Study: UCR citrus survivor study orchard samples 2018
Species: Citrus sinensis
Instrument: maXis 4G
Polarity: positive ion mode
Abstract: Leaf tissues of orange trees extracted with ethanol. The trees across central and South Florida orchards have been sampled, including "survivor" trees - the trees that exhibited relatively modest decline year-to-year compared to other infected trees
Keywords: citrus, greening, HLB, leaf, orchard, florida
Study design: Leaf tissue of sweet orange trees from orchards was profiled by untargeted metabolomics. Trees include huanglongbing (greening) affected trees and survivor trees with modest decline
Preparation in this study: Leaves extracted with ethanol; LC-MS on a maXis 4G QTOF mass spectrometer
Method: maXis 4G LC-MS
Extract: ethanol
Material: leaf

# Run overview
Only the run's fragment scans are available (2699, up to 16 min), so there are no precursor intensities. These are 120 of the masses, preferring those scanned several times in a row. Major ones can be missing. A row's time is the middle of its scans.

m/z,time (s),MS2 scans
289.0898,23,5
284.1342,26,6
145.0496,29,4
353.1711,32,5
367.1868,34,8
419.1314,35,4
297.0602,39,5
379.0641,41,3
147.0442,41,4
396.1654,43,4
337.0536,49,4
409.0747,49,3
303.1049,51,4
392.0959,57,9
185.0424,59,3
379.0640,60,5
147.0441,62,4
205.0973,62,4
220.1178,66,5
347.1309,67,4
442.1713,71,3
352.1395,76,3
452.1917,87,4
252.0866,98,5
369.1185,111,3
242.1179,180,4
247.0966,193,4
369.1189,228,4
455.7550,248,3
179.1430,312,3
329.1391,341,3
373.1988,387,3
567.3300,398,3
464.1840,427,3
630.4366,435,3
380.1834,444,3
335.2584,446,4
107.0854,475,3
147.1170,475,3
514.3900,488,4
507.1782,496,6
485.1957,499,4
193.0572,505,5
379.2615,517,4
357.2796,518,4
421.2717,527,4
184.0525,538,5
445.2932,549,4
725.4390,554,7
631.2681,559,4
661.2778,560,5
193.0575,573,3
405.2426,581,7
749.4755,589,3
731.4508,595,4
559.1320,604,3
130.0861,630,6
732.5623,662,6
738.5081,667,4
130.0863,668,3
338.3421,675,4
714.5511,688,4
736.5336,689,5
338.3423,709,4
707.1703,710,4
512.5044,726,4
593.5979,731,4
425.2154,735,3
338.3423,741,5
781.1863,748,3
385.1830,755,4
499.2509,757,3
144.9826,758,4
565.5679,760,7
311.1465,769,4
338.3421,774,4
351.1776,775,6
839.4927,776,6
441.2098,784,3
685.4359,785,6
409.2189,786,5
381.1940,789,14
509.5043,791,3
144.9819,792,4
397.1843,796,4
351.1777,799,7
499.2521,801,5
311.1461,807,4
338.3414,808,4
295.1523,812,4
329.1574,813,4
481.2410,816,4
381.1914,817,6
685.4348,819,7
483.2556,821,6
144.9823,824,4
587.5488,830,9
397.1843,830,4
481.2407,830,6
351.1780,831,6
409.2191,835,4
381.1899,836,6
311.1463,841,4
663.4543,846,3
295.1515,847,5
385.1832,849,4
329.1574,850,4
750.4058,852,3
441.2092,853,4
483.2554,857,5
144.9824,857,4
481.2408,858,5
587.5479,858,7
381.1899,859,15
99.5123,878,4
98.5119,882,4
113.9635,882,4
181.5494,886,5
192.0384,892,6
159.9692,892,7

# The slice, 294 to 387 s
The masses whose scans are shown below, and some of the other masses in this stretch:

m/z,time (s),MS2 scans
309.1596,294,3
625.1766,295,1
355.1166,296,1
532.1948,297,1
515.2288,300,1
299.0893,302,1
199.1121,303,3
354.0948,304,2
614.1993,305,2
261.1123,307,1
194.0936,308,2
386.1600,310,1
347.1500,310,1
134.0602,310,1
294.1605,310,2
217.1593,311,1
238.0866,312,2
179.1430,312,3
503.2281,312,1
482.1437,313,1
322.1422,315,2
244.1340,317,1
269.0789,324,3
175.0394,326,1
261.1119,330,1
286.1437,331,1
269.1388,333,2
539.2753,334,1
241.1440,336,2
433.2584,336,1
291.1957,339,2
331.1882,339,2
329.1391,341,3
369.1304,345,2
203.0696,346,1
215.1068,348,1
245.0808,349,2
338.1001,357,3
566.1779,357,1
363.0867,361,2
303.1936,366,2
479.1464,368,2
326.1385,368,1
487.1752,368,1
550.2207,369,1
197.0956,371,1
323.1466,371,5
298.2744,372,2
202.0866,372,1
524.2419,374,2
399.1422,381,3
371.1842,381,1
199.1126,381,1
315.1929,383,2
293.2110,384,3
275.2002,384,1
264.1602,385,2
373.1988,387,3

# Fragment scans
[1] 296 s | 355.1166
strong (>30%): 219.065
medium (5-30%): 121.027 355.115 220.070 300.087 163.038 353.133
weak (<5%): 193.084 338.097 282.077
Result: Tentative composition C20H19O6+. This scan alone may not settle the call. (p = 0.89).
Chance of each structure for C20H18O6 [M+H]+: CC1(C)C=Cc2c(cc(O)c3c2OC(c2ccc(O)cc2)C(O)C3=O)O1, p=0.12; C=C(C)C1Cc2c(cc3c(c2O)C(=O)C(O)C(c2ccc(O)cc2)O3)O1, p=0.08; CC1(C)C=Cc2c(cc3c(c2O)C(=O)CC(c2c(O)cccc2O)O3)O1, p=0.05; something else, p=0.75
Peak assignments: 163.038: C9H7O3+; 219.065: C12H11O4+; 355.115: precursor

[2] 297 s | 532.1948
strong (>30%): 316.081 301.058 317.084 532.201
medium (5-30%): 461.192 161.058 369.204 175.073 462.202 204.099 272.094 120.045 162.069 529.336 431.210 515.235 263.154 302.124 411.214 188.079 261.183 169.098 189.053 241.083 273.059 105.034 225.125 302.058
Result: Fragments with one fitting formula: 169.098 C8H13N2O2+. Tentative formulas, best first: C28H29F3NO6+, score 0.17. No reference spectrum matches.

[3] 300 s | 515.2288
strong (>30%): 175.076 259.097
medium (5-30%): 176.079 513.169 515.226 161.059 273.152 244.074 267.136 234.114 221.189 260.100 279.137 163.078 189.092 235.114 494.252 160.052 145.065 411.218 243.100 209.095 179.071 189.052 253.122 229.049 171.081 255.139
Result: Tentative composition C28H35O9+. (p = 0.54).
Chance of each structure for C28H34O9 [M+H]+: CC(=O)OC1CC2C(C)(C)OC3CC(=O)OCC32C2CCC3(C)C(c4ccoc4)OC(=O)C4OC43C12C, p=0.10; C=CCOC1C(OC(C(=O)OCC)c2ccccc2)C(O)OC(COC(C)=O)C1OCc1ccccc1, p=0.03; something else, p=0.87
Peak assignments: 145.065: C10H9O+; 161.059: C10H9O2+; 171.081: C12H11O+; 175.076: C11H11O2+; 179.071: C10H11O3+; 221.189: C15H25O+; 229.049: C13H9O4+; 243.100: C15H15O3+; 244.074: C14H12O4+•; 253.122: C17H17O2+; 255.139: C17H19O2+; 259.097: C15H15O4+; 279.137: C19H19O2+; 411.218: C25H31O5+; 515.226: precursor

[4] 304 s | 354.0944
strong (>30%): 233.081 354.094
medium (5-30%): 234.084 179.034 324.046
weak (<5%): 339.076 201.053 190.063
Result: C17H17NNaO6+; most likely C17H17NO6 as [M+Na]+. No structure assigned. (p = 0.87). Class: Quinolines and derivatives. This ion alone may not settle the call.
Peak assignments: 179.034: C9H7O4+; 233.081: C13H13O4+; 354.094: precursor

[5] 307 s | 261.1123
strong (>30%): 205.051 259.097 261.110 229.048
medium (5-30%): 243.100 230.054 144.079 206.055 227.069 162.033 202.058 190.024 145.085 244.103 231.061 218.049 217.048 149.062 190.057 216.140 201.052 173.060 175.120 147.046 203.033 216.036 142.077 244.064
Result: Composition C15H17O4+; not identified further. This scan alone may not settle the call.

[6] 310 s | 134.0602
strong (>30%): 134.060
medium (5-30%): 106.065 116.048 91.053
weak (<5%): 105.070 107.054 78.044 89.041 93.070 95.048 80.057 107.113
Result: Composition C8H8NO+; not identified further. This scan alone may not settle the call.

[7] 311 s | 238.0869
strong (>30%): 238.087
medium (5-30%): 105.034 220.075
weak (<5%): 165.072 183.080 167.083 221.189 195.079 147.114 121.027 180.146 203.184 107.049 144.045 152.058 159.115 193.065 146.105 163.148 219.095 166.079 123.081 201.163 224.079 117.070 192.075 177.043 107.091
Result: C15H12NO2+; most likely C15H11NO2 as [M+H]+. No structure assigned.

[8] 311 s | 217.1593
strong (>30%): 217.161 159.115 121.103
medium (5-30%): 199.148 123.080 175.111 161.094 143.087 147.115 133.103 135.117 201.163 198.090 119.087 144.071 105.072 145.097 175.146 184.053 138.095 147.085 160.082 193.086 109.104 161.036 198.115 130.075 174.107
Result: Precursor loses H2O to 199.148, C3H6 to 175.111. Fragments with one fitting formula: 135.117 C10H15+, 123.080 C8H11O+. No formula scored well. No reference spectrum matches.

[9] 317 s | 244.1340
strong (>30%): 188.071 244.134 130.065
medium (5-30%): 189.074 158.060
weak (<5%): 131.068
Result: C15H18NO2+; most likely C15H17NO2 as [M+H]+. No structure assigned. (p = 0.85). Class: Quinolines and derivatives.
Chance of each structure for C15H17NO2 [M+H]+: Atanine, COc1c(CC=C(C)C)c(=O)[nH]c2ccccc12, p=0.46; 2-methoxy-3-(3-methylbut-2-enyl)-1H-quinolin-4-one, COc1[nH]c2ccccc2c(=O)c1CC=C(C)C, p=0.04; something else, p=0.50
Peak assignments: 130.065: C9H8N+; 158.060: C10H8NO+ loss of C5H10O; 188.071: C11H10NO2+ loss of C4H8; 244.134: precursor

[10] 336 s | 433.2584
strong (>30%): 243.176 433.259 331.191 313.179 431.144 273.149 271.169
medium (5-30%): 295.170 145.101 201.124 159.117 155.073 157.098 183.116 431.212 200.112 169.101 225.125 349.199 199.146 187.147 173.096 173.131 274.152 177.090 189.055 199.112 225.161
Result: Composition C25H37O6+; not identified further.

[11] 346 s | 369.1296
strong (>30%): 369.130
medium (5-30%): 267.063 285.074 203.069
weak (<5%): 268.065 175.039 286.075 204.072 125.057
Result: C19H22NaO6+; most likely C19H22O6 as [M+Na]+. No structure assigned. (p = 0.99). Class: Coumarins and derivatives.
Chance of each structure for C19H22O6 [M+Na]+: CCC(C)C(=O)OC1c2c(ccc3ccc(=O)oc23)OC(C)(C)C1O, p=0.08; CC(C)CC(=O)OC1c2c(ccc3ccc(=O)oc23)OC(C)(C)C1O, p=0.04; CCC(C)C(=O)OC1C(O)c2c(ccc3ccc(=O)oc23)OC1(C)C, p=0.04; something else, p=0.84
Peak assignments: 175.039: C10H7O3+; 203.069: C12H11O3+; 267.063: C14H12NaO4+; 285.074: C14H14NaO5+ loss of C5H8O; 369.130: precursor

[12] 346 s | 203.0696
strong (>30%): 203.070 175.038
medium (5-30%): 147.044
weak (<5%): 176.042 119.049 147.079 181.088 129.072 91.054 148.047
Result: C12H11O3+; most likely C12H10O3 as [M+H]+. No structure assigned. This scan alone may not settle the call. (p = 0.74).
Peak assignments: 119.049: C8H7O+ loss of C4H4O2; 147.044: C9H7O2+ loss of C3H4O; 175.038: C10H7O3+ loss of C2H4; 203.070: precursor

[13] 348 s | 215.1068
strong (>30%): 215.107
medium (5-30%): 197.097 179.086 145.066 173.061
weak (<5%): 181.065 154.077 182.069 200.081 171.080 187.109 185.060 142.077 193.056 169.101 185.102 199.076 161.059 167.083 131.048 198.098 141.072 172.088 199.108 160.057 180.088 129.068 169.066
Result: Composition C14H15O2+; not identified further.

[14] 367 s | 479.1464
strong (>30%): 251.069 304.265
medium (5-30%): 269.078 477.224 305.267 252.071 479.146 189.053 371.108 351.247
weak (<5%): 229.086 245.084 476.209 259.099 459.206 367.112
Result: Composition C28H24NaO6+; not identified further. This scan alone may not settle the call. (p = 0.97).
Peak assignments: 189.053: C9H10NaO3+; 229.086: C14H13O3+; 251.069: C16H11O3+; 269.078: C14H14NaO4+; 371.108: C27H15O2+; 479.146: precursor

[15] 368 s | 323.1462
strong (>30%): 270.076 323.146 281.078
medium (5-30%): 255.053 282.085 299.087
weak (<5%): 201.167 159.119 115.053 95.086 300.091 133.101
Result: Tentative composition C15H24NaO6+. May be an in-source fragment. Some main peaks are unassigned, so the spectrum may be mixed.

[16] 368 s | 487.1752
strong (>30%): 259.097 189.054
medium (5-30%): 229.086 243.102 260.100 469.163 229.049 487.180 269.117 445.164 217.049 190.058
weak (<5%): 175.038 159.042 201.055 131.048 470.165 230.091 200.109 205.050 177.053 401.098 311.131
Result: C29H27O7+; most likely C29H26O7 as [M+H]+. No structure assigned. This ion alone may not settle the call. (p = 0.86).
Peak assignments: 175.038: C10H7O3+; 189.054: C11H9O3+; 201.055: C12H9O3+; 217.049: C12H9O4+; 229.049: C13H9O4+; 229.086: C14H13O3+; 243.102: C15H15O3+; 259.097: C15H15O4+; 269.117: C17H17O3+; 445.164: C27H25O6+ loss of C2H2O; 469.163: C29H25O6+ loss of H2O; 487.180: precursor

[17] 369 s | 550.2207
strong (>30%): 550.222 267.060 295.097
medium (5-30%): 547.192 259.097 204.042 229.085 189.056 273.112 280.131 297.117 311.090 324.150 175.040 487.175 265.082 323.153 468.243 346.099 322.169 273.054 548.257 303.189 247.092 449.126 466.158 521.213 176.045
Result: No formula scored well. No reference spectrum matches.

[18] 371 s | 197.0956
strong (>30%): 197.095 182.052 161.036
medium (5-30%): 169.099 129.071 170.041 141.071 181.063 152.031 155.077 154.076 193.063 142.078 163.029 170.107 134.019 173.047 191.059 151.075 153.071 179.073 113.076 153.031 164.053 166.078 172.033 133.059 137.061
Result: Tentative composition C14H13O+. May be an in-source fragment.

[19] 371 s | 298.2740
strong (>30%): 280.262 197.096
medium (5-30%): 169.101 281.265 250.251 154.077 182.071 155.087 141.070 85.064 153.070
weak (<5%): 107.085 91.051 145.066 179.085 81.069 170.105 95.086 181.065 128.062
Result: Composition C18H36NO2+; not identified further. This scan alone may not settle the call.

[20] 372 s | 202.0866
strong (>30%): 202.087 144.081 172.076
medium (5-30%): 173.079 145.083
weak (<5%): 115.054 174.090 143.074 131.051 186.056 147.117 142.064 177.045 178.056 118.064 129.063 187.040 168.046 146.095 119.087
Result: Tentative composition C12H12NO2+. This spectrum alone may not be enough to confirm it. (p = 0.78).
Peak assignments: 115.054: C9H7+ loss of C3H5NO2; 144.081: C10H10N+ loss of C2H2O2; 172.076: C11H10NO+ loss of CH2O; 202.087: precursor

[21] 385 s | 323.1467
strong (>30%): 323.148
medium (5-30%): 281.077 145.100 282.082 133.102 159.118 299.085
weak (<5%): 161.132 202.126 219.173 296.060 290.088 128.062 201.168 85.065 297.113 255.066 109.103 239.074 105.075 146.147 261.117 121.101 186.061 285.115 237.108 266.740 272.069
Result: Fragments with one fitting formula: 161.132 C12H17+, 133.102 C10H13+, 121.101 C9H13+, 85.065 C5H9O+. No formula scored well. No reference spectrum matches.

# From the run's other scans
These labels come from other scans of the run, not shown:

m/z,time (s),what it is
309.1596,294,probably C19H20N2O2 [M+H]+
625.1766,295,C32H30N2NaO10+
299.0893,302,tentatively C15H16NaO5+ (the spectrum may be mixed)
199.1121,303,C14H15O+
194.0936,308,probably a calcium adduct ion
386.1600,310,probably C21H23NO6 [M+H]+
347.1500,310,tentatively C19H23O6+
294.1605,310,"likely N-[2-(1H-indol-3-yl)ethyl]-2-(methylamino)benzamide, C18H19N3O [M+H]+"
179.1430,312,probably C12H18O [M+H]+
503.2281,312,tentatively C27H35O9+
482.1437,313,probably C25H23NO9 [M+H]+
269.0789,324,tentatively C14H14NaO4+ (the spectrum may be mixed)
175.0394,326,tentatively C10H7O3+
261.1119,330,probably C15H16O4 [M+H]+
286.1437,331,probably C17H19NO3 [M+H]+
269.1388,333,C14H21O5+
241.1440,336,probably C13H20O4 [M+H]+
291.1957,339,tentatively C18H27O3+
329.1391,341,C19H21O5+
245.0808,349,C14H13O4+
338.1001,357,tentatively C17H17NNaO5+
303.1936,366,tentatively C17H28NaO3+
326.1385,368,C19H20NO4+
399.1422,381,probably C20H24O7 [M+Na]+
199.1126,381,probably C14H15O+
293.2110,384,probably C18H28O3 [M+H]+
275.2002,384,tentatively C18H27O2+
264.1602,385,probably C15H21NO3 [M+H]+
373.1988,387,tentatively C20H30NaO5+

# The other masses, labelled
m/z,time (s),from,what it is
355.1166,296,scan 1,tentatively C20H19O6+
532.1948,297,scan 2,unknown
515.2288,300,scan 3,tentatively C28H35O9+
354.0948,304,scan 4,probably C17H17NO6 [M+Na]+
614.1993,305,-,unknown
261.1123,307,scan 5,probably C15H17O4+
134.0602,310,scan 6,probably C8H8NO+
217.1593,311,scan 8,unknown
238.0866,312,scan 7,probably C15H11NO2 [M+H]+
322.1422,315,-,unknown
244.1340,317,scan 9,probably C15H17NO2 [M+H]+
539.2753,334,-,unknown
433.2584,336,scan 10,probably C25H37O6+
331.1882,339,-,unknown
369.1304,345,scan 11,probably C19H22O6 [M+Na]+
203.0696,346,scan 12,probably C12H10O3 [M+H]+
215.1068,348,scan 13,probably C14H15O2+
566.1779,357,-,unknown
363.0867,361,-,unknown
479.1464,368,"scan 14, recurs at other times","probably C28H24NaO6+ (perhaps background, or a peak's tail)"
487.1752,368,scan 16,probably C29H26O7 [M+H]+
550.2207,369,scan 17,unknown
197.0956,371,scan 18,tentatively C14H13O+
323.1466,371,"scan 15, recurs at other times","tentatively C15H24NaO6+ (the spectrum may be mixed) (perhaps background, or a peak's tail)"
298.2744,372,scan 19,probably C18H36NO2+
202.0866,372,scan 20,tentatively C12H12NO2+
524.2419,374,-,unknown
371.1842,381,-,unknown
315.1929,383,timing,probably [M+Na]+ of the molecule that gives 293.2110 (C18H28O3)

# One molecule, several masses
- At 384 s, 2 masses probably come from one molecule, C18H28O3: 293.2110 [M+H]+ and 315.1929 [M+Na]+.